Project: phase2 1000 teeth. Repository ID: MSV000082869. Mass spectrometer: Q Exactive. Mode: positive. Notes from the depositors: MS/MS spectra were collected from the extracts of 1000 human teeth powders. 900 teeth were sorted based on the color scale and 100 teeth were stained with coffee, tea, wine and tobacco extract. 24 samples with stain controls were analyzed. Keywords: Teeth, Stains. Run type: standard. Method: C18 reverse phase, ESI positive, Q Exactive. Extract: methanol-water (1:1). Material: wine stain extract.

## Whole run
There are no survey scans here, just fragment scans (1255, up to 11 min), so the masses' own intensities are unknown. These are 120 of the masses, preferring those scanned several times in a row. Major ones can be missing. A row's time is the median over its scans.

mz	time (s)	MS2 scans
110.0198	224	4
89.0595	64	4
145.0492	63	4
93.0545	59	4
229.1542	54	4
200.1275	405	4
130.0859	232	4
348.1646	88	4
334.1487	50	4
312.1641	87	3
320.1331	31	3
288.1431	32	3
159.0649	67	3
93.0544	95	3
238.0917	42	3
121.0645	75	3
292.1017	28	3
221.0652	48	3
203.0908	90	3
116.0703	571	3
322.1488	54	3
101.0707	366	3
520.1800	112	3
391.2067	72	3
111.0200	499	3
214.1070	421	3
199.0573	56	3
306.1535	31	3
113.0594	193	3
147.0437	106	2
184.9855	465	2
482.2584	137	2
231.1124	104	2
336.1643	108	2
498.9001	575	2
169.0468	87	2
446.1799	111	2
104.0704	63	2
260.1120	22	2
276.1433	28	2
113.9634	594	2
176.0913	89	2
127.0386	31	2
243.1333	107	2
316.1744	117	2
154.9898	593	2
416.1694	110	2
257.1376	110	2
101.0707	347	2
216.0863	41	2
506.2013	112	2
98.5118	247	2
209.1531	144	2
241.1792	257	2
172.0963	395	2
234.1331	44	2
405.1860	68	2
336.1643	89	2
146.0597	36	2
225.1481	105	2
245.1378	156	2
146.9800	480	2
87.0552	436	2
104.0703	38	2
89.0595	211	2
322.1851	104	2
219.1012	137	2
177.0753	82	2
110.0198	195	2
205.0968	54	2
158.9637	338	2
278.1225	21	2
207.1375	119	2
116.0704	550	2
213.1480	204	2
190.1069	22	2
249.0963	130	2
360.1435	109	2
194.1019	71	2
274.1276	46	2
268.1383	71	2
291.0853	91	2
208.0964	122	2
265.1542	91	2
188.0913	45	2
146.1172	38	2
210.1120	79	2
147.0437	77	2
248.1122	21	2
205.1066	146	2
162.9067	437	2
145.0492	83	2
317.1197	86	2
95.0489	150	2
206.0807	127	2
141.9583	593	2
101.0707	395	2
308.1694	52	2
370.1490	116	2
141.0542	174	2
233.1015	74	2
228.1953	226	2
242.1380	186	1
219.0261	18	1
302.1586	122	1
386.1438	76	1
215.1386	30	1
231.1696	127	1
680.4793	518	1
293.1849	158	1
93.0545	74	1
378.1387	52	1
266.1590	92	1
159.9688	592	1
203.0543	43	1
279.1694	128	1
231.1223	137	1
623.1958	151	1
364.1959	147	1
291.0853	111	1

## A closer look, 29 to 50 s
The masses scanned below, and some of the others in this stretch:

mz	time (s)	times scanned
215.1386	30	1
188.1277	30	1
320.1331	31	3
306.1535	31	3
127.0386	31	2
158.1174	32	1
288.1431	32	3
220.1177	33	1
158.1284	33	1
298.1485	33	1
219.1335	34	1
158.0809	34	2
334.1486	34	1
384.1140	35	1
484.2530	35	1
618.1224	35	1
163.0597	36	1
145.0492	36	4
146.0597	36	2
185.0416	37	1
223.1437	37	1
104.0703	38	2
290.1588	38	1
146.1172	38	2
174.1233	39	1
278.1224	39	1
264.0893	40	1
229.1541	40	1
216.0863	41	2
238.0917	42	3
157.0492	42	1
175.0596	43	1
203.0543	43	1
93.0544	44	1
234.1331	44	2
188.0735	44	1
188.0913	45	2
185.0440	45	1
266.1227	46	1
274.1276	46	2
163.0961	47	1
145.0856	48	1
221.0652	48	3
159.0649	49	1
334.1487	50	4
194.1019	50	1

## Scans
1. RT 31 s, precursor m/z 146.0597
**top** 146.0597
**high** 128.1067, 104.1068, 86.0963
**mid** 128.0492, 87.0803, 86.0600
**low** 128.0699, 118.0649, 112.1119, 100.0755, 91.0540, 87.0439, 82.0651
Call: Composition C9H8NO+; not identified further.

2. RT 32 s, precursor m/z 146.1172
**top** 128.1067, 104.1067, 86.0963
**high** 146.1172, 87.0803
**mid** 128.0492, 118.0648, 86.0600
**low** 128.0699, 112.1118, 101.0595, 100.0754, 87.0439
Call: Composition C7H16NO2+; not identified further. Estimated probability 1.00.
Peak assignments:
- 86.0600 C4H8NO+ (loss of C3H8O)
- 86.0963 C5H12N+ (loss of C2H4O2)
- 87.0803 C5H11O+ (loss of C2H5NO)
- 104.1067 C5H14NO+ (loss of C2H2O)
- 128.1067 C7H14NO+ (loss of H2O)
- 146.1172 precursor

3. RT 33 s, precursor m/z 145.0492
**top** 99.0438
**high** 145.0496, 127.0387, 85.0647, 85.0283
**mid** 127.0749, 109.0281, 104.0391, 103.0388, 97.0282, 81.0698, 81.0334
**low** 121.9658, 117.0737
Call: Composition C6H9O4+; not identified further. Estimated probability 1.00.
Peak assignments:
- 81.0334 C5H5O+ (loss of CH2O2 + H2O)
- 85.0283 C4H5O2+ (loss of C2H4O2)
- 97.0282 C5H5O2+ (loss of CH4O2)
- 99.0438 C5H7O2+ (loss of CH2O2)
- 103.0388 C4H7O3+ (loss of C2H2O)
- 109.0281 C6H5O2+ (loss of 2 H2O)
- 127.0387 C6H7O3+ (loss of H2O)
- 145.0496 precursor

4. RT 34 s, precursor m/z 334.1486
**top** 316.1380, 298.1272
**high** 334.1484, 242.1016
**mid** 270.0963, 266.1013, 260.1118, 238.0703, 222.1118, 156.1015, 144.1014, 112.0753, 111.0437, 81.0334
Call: Composition C14H24NO8+; not identified further. Estimated probability 0.99.
Peak assignments:
- 81.0334 C5H5O+
- 111.0437 C6H7O2+
- 112.0753 C6H10NO+
- 144.1014 C7H14NO2+
- 156.1015 C8H14NO2+
- 222.1118 C12H16NO3+
- 238.0703 C11H12NO5+
- 242.1016 C11H16NO5+ (loss of C3H8O3)
- 260.1118 C11H18NO6+ (loss of C3H6O2)
- 266.1013 C13H16NO5+
- 270.0963 C12H16NO6+
- 298.1272 C14H20NO6+ (loss of 2 H2O)
- 316.1380 C14H22NO7+ (loss of H2O)
- 334.1484 precursor

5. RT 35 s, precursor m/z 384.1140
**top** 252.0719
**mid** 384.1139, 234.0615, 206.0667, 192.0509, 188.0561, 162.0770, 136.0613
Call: [M+H]+ of S-N6-succinyladenosine (C14H17N5O8); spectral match. O=C(O)CC(Nc1ncnc2c1ncn2C1OC(CO)C(O)C1O)C(=O)O. Compound class: Nucleosides, nucleotides, and analogues > Purine nucleosides.
Peak assignments:
- 136.0613 C5H6N5+ protonated adenine
- 162.0770 C7H8N5+
- 188.0561 C8H6N5O+
- 192.0509 C7H6N5O2+
- 206.0667 C8H8N5O2+
- 234.0615 C9H8N5O3+
- 252.0719 C9H10N5O4+ (piece *n1cnc2c(NC(CC(=O)O)C(=O)O)ncnc21)
- 384.1139 precursor

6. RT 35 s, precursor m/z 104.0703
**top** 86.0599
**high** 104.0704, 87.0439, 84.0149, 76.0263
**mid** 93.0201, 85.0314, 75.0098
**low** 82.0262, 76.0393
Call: [M+H]+ of C4H9NO2; best candidate, uncertain: gamma-Aminobutyric acid, NCCCC(=O)O. Estimated probability 0.61.
Peak assignments:
- 86.0599 C4H8NO+ (loss of H2O)
- 87.0439 C4H7O2+ (loss of NH3)
- 104.0704 precursor
Structure candidates for C4H9NO2 [M+H]+, most likely first:
- gamma-Aminobutyric acid, NCCCC(=O)O 0.61
- HBA, CC(O)CC(N)=O 0.09
- 3-amino-2-hydroxybutanal, CC(N)C(O)C=O 0.06
- not listed 0.24

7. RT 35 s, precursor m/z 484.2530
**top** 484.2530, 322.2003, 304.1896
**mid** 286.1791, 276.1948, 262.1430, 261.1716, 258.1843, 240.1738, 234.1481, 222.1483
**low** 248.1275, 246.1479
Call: C24H38NO9+; most likely C24H37NO9 as [M+H]+. No structure assigned. Estimated probability 0.80.
Peak assignments:
- 222.1483 C13H20NO2+
- 234.1481 C14H20NO2+
- 240.1738 C17H22N+
- 258.1843 C17H24NO+
- 262.1430 C15H20NO3+
- 276.1948 C17H26NO2+
- 286.1791 C18H24NO2+
- 304.1896 C18H26NO3+
- 322.2003 C18H28NO4+
- 484.2530 precursor

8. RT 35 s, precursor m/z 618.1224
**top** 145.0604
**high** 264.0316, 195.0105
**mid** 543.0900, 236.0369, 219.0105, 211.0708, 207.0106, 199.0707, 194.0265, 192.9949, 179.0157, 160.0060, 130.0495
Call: Candidate ion formulas, none certain: C23H28N3O15S+ 0.64. If right, neutral C23H27N3O15S, [M+H]+. Assuming C23H28N3O15S+: fragments: 543.0900 C21H23N2O13S+, 264.0316 C12H10NO4S+, 236.0369 C11H10NO3S+, 219.0105 C11H7O3S+, 211.0708 C9H11N2O4+, 207.0106 C10H7O3S+, 199.0707 C8H11N2O4+, 195.0105 C9H7O3S+, 194.0265 C9H8NO2S+, 192.9949 C9H5O3S+, 179.0157 C9H7O2S+, 160.0060 C5H6NO3S+, 145.0604 C5H9N2O3+, 130.0495 C5H8NO3+.

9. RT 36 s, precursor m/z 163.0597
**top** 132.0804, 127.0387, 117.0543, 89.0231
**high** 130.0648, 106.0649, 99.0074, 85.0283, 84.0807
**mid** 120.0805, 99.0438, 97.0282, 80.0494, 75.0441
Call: Mass differences fit 2 H2O to 127.0387, CH2O2 to 117.0543. Low-mass fragments fit 117.0543 C5H9O3+, 99.0438 C5H7O2+, 89.0231 C3H5O3+, 85.0283 C4H5O2+, 84.0807 C5H10N+, 80.0494 C5H6N+, 75.0441 C3H7O2+. Possible markers: 84.0807 (lysine or pipecolate immonium).

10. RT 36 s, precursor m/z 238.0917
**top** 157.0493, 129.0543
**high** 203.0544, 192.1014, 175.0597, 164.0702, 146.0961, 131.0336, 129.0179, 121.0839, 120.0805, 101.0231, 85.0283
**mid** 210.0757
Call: Ion formula probably C8H16NO7+. Estimated probability 0.61.
Peak assignments:
- 85.0283 C4H5O2+
- 101.0231 C4H5O3+
- 129.0179 C5H5O4+
- 129.0543 C6H9O3+
- 131.0336 C5H7O4+
- 157.0493 C7H9O4+
- 175.0597 C7H11O5+ (loss of CH5NO2)
- 203.0544 C8H11O6+ (loss of H2O + NH3)

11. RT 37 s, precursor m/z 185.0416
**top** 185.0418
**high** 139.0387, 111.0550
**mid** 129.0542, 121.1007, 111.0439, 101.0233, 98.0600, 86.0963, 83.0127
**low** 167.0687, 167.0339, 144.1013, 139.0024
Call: Low-mass fragments fit 129.0542 C6H9O3+, 111.0550 C5H7N2O+, 101.0233 C4H5O3+.

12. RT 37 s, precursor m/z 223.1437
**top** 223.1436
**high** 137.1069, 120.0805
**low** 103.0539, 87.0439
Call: Composition C12H19N2O2+; not identified further. Estimated probability 0.98.
Peak assignments:
- 87.0439 C4H7O2+
- 120.0805 C8H10N+
- 137.1069 C8H13N2+ (loss of C4H6O2)
- 223.1436 precursor

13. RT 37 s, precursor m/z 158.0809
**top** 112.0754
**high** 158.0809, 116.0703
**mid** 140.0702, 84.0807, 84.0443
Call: [M+H]+ of C7H11NO3: N-acetylproline, CC(=O)N1CCCC1C(=O)O. Estimated probability 0.92.
Peak assignments:
- 84.0443 C4H6NO+ (loss of C3H6O2)
- 84.0807 C5H10N+ (loss of C2H2O3)
- 112.0754 C6H10NO+ (loss of CH2O2)
- 116.0703 C5H10NO2+ (loss of C2H2O)
- 140.0702 C7H10NO2+ (loss of H2O)
- 158.0809 precursor
Structure candidates for C7H11NO3 [M+H]+, most likely first:
- N-acetylproline, CC(=O)N1CCCC1C(=O)O 0.92
- not listed 0.08

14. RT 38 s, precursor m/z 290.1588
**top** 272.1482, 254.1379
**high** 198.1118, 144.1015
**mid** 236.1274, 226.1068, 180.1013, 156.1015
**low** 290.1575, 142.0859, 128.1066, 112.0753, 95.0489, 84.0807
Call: C13H24NO6+; most likely C13H23NO6 as [M+H]+. No structure assigned. Estimated probability 0.84. Likely class: Carboxylic acids and derivatives.
Peak assignments:
- 144.1015 C7H14NO2+
- 156.1015 C8H14NO2+
- 180.1013 C10H14NO2+
- 198.1118 C10H16NO3+ (loss of C3H8O3)
- 226.1068 C11H16NO4+
- 236.1274 C13H18NO3+ (loss of 3 H2O)
- 254.1379 C13H20NO4+ (loss of 2 H2O)
- 272.1482 C13H22NO5+ (loss of H2O)
- 290.1575 precursor

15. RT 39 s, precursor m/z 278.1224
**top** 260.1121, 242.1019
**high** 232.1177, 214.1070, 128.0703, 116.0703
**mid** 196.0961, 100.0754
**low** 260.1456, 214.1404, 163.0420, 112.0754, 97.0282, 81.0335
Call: C11H20NO7+; most likely C11H19NO7 as [M+H]+. No structure assigned. Estimated probability 0.97. Likely class: Carboxylic acids and derivatives.
Peak assignments:
- 100.0754 C5H10NO+
- 116.0703 C5H10NO2+
- 128.0703 C6H10NO2+
- 196.0961 C10H14NO3+
- 214.1070 C10H16NO4+ (loss of CH2O2 + H2O)
- 232.1177 C10H18NO5+ (loss of CH2O2)
- 242.1019 C11H16NO5+ (loss of 2 H2O)
- 260.1121 C11H18NO6+ (loss of H2O)
Structure candidates for C11H19NO7 [M+H]+, most likely first:
- N-(1-Deoxy-1-fructosyl)proline, O=C(O)C1CCCN1CC1(O)OC(CO)C(O)C1O 0.27
- O=C(O)C1CCCN1CC1(O)OCC(O)C(O)C1O 0.16
- O=C(OCC1OC(O)C(O)C(O)C1O)C1CCCN1 0.04
- O=CC(O)C(O)C(O)C(O)CN1CCCC1C(=O)O (in silico) 0.04
- not listed 0.49

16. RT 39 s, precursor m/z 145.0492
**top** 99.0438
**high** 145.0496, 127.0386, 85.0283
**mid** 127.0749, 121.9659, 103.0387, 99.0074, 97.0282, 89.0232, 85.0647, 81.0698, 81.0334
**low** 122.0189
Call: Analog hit: a known compound | Cc1cc(O)c(C)o1 | [M+H]+ | delta +31.9898 | +O2. Formula C6H8O4, [M+H]+. The formula is firmer than the structure.
Peak assignments:
- 85.0283 C4H5O2+ (loss of C2H4O2)
- 89.0232 C3H5O3+ (loss of C3H4O)
- 97.0282 C5H5O2+ (loss of CH4O2)
- 99.0438 C5H7O2+ (loss of CH2O2)
- 103.0387 C4H7O3+ (loss of C2H2O)
- 127.0386 C6H7O3+ (loss of H2O)
- 145.0496 precursor

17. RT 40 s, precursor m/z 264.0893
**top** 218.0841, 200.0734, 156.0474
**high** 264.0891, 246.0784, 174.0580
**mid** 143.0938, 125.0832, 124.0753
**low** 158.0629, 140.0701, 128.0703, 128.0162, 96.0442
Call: C10H18NO5S+; most likely C10H17NO5S as [M+H]+. No structure assigned. Estimated probability 0.85.
Peak assignments:
- 124.0753 C7H10NO+
- 156.0474 C7H10NOS+
- 174.0580 C7H12NO2S+ (loss of C3H6O3)
- 200.0734 C9H14NO2S+ (loss of CH2O2 + H2O)
- 218.0841 C9H16NO3S+ (loss of CH2O2)
- 246.0784 C10H16NO4S+ (loss of H2O)
- 264.0891 precursor

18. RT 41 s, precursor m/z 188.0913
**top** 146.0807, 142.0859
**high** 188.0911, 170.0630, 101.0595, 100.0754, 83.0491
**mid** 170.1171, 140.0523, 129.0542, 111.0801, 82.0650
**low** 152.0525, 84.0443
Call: C8H14NO4+; most likely C8H13NO4 as [M+H]+. No structure assigned. Estimated probability 0.92.
Peak assignments:
- 82.0650 C5H8N+
- 83.0491 C5H7O+
- 100.0754 C5H10NO+ (loss of C3H4O3)
- 101.0595 C5H9O2+ (loss of C3H5NO2)
- 111.0801 C7H11O+ (loss of CH3NO3)
- 129.0542 C6H9O3+ (loss of C2H5NO)
- 142.0859 C7H12NO2+ (loss of CH2O2)
- 146.0807 C6H12NO3+ (loss of C2H2O)
- 188.0911 precursor

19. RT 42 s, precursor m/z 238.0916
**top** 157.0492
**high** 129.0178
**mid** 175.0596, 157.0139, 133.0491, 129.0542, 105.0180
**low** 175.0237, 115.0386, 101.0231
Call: C8H16NO7+; most likely C8H12O7 as [M+NH4]+. No structure assigned. Estimated probability 0.99.
Peak assignments:
- 105.0180 C3H5O4+
- 129.0178 C5H5O4+
- 129.0542 C6H9O3+
- 133.0491 C5H9O4+
- 157.0492 C7H9O4+
- 175.0596 C7H11O5+ (loss of CH5NO2)

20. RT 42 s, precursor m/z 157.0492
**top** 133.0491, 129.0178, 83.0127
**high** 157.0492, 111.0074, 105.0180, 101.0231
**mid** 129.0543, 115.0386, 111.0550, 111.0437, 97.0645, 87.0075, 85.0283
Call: Composition C7H9O4+; not identified further. Estimated probability 0.99.
Peak assignments:
- 83.0127 C4H3O2+ (loss of C3H6O2)
- 85.0283 C4H5O2+ (loss of C3H4O2)
- 87.0075 C3H3O3+ (loss of C4H6O)
- 101.0231 C4H5O3+ (loss of C3H4O)
- 105.0180 C3H5O4+ (loss of C4H4)
- 111.0074 C5H3O3+ (loss of C2H6O)
- 111.0437 C6H7O2+ (loss of CH2O2)
- 115.0386 C5H7O3+ (loss of C2H2O)
- 129.0178 C5H5O4+ (loss of C2H4)
- 129.0543 C6H9O3+ (loss of CO)
- 157.0492 precursor

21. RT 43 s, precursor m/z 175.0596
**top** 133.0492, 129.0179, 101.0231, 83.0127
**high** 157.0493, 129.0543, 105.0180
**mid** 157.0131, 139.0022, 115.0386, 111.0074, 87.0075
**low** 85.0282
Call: Composition C7H11O5+; not identified further. Estimated probability 0.99.
Peak assignments:
- 83.0127 C4H3O2+ (loss of C3H8O3)
- 87.0075 C3H3O3+ (loss of C4H8O2)
- 101.0231 C4H5O3+ (loss of C3H6O2)
- 105.0180 C3H5O4+ (loss of C4H6O)
- 111.0074 C5H3O3+
- 115.0386 C5H7O3+ (loss of C2H4O2)
- 129.0179 C5H5O4+ (loss of C2H6O)
- 129.0543 C6H9O3+ (loss of CH2O2)
- 133.0492 C5H9O4+ (loss of C2H2O)
- 157.0493 C7H9O4+ (loss of H2O)

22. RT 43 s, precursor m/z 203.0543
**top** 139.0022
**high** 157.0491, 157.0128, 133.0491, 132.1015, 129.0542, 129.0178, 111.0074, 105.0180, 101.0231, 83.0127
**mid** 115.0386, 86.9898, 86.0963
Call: Level 4: C8H11O6+.
Peak assignments:
- 83.0127 C4H3O2+
- 101.0231 C4H5O3+
- 105.0180 C3H5O4+ (loss of C5H6O2)
- 111.0074 C5H3O3+ (loss of C3H8O3)
- 115.0386 C5H7O3+ (loss of C3H4O3)
- 129.0178 C5H5O4+ (loss of C3H6O2)
- 129.0542 C6H9O3+ (loss of C2H2O3)
- 133.0491 C5H9O4+ (loss of C3H2O2)
- 157.0128 C6H5O5+ (loss of C2H6O)
- 157.0491 C7H9O4+ (loss of CH2O2)

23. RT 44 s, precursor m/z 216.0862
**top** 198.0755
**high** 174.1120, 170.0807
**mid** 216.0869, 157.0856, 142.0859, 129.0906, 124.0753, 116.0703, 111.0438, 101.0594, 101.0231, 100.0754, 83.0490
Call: [M+H]+ of C9H13NO5, probably Succinyl-L-proline, O=C(O)CCC(=O)N1CCCC1C(=O)O. Estimated probability 0.71. Likely class: Carboxylic acids and derivatives.
Peak assignments:
- 83.0490 C5H7O+
- 100.0754 C5H10NO+
- 101.0231 C4H5O3+ (piece *C(=O)CCC(=O)O)
- 101.0594 C5H9O2+
- 111.0438 C6H7O2+
- 116.0703 C5H10NO2+ (piece *N1CCCC1C(=O)O)
- 124.0753 C7H10NO+ (loss of C2H4O4)
- 129.0906 C7H13O2+ (loss of C2HNO3)
- 142.0859 C7H12NO2+ (loss of C2H2O3)
- 157.0856 C8H13O3+ (loss of CHNO2)
- 170.0807 C8H12NO3+ (loss of CH2O2)
- 198.0755 C9H12NO4+ (loss of H2O)
- 216.0869 precursor
Structure candidates for C9H13NO5 [M+H]+, most likely first:
- Succinyl-L-proline, O=C(O)CCC(=O)N1CCCC1C(=O)O 0.71
- 4-oxo-4-[(2S)-pyrrolidine-2-carbonyl]oxybutanoic acid, O=C(O)CCC(=O)OC(=O)C1CCCN1 0.03
- not listed 0.26

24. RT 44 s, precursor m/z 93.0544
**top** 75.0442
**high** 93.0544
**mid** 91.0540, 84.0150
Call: [M+H]+ of C3H8O3; best candidate, uncertain: Glycerol, OCC(O)CO. Estimated probability 0.70. Likely class: Organooxygen compounds.
Peak assignments:
- 75.0442 C3H7O2+ (loss of H2O)
- 93.0544 precursor
Structure candidates for C3H8O3 [M+H]+, most likely first:
- Glycerol, OCC(O)CO 0.70
- not listed 0.30

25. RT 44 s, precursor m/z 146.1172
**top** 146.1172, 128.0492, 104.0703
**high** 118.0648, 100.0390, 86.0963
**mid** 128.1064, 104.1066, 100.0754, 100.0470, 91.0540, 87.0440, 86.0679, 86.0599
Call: Composition C7H16NO2+; not identified further. Estimated probability 0.99.
Peak assignments:
- 86.0599 C4H8NO+ (loss of C3H8O)
- 86.0963 C5H12N+ (loss of C2H4O2)
- 87.0440 C4H7O2+ (loss of C3H9N)
- 100.0754 C5H10NO+ (loss of C2H6O)
- 104.0703 C4H10NO2+ (loss of C3H6)
- 104.1066 C5H14NO+ (loss of C2H2O)
- 128.1064 C7H14NO+ (loss of H2O)
- 146.1172 precursor

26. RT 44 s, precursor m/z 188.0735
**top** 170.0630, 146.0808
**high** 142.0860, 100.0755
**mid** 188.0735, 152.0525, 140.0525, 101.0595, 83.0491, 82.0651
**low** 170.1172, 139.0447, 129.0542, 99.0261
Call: C8H14NO2S+; most likely C8H13NO2S as [M+H]+. No structure assigned. Estimated probability 0.98. Likely class: Azoles.
Peak assignments:
- 82.0651 C5H8N+
- 83.0491 C5H7O+
- 100.0755 C5H10NO+ (loss of C3H4OS)
- 101.0595 C5H9O2+ (loss of C3H5NS)
- 140.0525 C7H10NS+ (loss of CH4O2)
- 142.0860 C7H12NO2+ (loss of CH2S)
- 152.0525 C8H10NS+ (loss of 2 H2O)
- 170.0630 C8H12NOS+ (loss of H2O)
- 188.0735 precursor

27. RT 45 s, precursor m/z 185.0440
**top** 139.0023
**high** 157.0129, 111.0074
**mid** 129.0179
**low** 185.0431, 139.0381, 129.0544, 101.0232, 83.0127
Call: Composition C8H9O5+; not identified further. Estimated probability 1.00.
Peak assignments:
- 111.0074 C5H3O3+ (loss of C3H6O2)
- 129.0179 C5H5O4+ (loss of C3H4O)
- 157.0129 C6H5O5+ (loss of C2H4)
- 185.0431 precursor

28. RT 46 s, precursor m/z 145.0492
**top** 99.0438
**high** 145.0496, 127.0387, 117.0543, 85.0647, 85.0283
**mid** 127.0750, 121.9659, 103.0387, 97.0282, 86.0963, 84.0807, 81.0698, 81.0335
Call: Composition C6H9O4+; not identified further. Estimated probability 0.99.
Peak assignments:
- 81.0335 C5H5O+ (loss of CH2O2 + H2O)
- 85.0283 C4H5O2+ (loss of C2H4O2)
- 97.0282 C5H5O2+ (loss of CH4O2)
- 99.0438 C5H7O2+ (loss of CH2O2)
- 103.0387 C4H7O3+ (loss of C2H2O)
- 117.0543 C5H9O3+ (loss of CO)
- 127.0387 C6H7O3+ (loss of H2O)
- 145.0496 precursor

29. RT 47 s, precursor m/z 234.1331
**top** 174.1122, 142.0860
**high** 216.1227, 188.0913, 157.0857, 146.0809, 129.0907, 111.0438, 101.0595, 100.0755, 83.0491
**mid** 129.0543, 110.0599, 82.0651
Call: C10H20NO5+; most likely C10H19NO5 as [M+H]+. No structure assigned. Estimated probability 0.84.
Peak assignments:
- 82.0651 C5H8N+
- 83.0491 C5H7O+
- 100.0755 C5H10NO+
- 101.0595 C5H9O2+
- 110.0599 C6H8NO+
- 111.0438 C6H7O2+
- 129.0543 C6H9O3+
- 129.0907 C7H13O2+
- 142.0860 C7H12NO2+ (loss of C3H8O3)
- 146.0809 C6H12NO3+ (loss of C4H8O2)
- 157.0857 C8H13O3+ (loss of C2H7NO2)
- 174.1122 C8H16NO3+ (loss of C2H4O2)
- 188.0913 C8H14NO4+ (loss of C2H6O)
- 216.1227 C10H18NO4+ (loss of H2O)

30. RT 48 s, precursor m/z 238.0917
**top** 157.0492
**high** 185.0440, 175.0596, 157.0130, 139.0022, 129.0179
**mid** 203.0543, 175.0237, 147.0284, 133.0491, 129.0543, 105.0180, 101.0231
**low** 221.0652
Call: C8H16NO7+; most likely C8H12O7 as [M+NH4]+. No structure assigned. Estimated probability 0.98.
Peak assignments:
- 101.0231 C4H5O3+
- 105.0180 C3H5O4+
- 129.0179 C5H5O4+
- 129.0543 C6H9O3+
- 133.0491 C5H9O4+
- 147.0284 C5H7O5+ (loss of C3H9NO2)
- 157.0130 C6H5O5+
- 157.0492 C7H9O4+
- 175.0237 C6H7O6+
- 175.0596 C7H11O5+ (loss of CH5NO2)
- 185.0440 C8H9O5+ (loss of 2 H2O + NH3)
- 203.0543 C8H11O6+ (loss of H2O + NH3)

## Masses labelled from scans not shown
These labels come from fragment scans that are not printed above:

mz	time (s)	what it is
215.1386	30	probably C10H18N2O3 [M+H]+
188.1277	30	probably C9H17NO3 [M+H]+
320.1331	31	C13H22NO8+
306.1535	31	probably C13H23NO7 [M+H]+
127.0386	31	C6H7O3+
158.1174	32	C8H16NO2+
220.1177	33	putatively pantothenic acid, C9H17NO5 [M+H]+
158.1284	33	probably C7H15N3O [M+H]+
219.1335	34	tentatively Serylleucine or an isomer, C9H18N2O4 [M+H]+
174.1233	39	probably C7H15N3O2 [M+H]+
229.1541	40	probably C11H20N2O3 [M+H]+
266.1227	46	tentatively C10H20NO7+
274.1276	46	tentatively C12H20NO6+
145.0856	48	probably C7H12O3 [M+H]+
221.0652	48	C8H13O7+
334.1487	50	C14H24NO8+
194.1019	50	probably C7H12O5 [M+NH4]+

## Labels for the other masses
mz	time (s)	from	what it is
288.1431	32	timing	probably [M+H-H2O]+ of the molecule that gives 306.1535 (C13H23NO7)
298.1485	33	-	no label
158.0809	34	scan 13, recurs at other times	N-acetylproline, C7H11NO3 [M+H]+ (perhaps background, or a peak's tail)
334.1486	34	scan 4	C14H24NO8+
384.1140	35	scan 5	putatively S-N6-succinyladenosine, C14H17N5O8 [M+H]+
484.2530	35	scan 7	probably C24H37NO9 [M+H]+
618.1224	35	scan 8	no label
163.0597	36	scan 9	no label
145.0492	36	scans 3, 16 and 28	probably C6H8O4 [M+H]+
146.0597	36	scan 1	probably C9H8NO+
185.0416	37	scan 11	no label
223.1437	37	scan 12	C12H19N2O2+
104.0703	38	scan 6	tentatively gamma-Aminobutyric acid, C4H9NO2 [M+H]+
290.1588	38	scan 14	probably C13H23NO6 [M+H]+
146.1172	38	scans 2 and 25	C7H16NO2+
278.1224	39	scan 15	probably C11H19NO7 [M+H]+
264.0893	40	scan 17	probably C10H17NO5S [M+H]+
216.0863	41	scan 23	likely Succinyl-L-proline, C9H13NO5 [M+H]+
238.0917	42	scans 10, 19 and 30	probably C8H12O7 [M+NH4]+
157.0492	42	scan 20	C7H9O4+
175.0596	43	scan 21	C7H11O5+
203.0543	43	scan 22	C8H11O6+
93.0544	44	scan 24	tentatively Glycerol, C3H8O3 [M+H]+
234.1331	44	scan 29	probably C10H19NO5 [M+H]+
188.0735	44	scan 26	probably C8H13NO2S [M+H]+
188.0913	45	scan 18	probably C8H13NO4 [M+H]+
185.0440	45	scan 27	C8H9O5+
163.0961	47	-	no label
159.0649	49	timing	probably [M+H-H2O]+ of the molecule that gives 194.1019 (C7H12O5)

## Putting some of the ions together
- At 31 s, 2 masses probably come from one molecule, C13H23NO7: 306.1535 [M+H]+ and 288.1431 [M+H-H2O]+.
- At 50 s, 2 masses probably come from one molecule, C7H12O5: 194.1019 [M+NH4]+ and 159.0649 [M+H-H2O]+.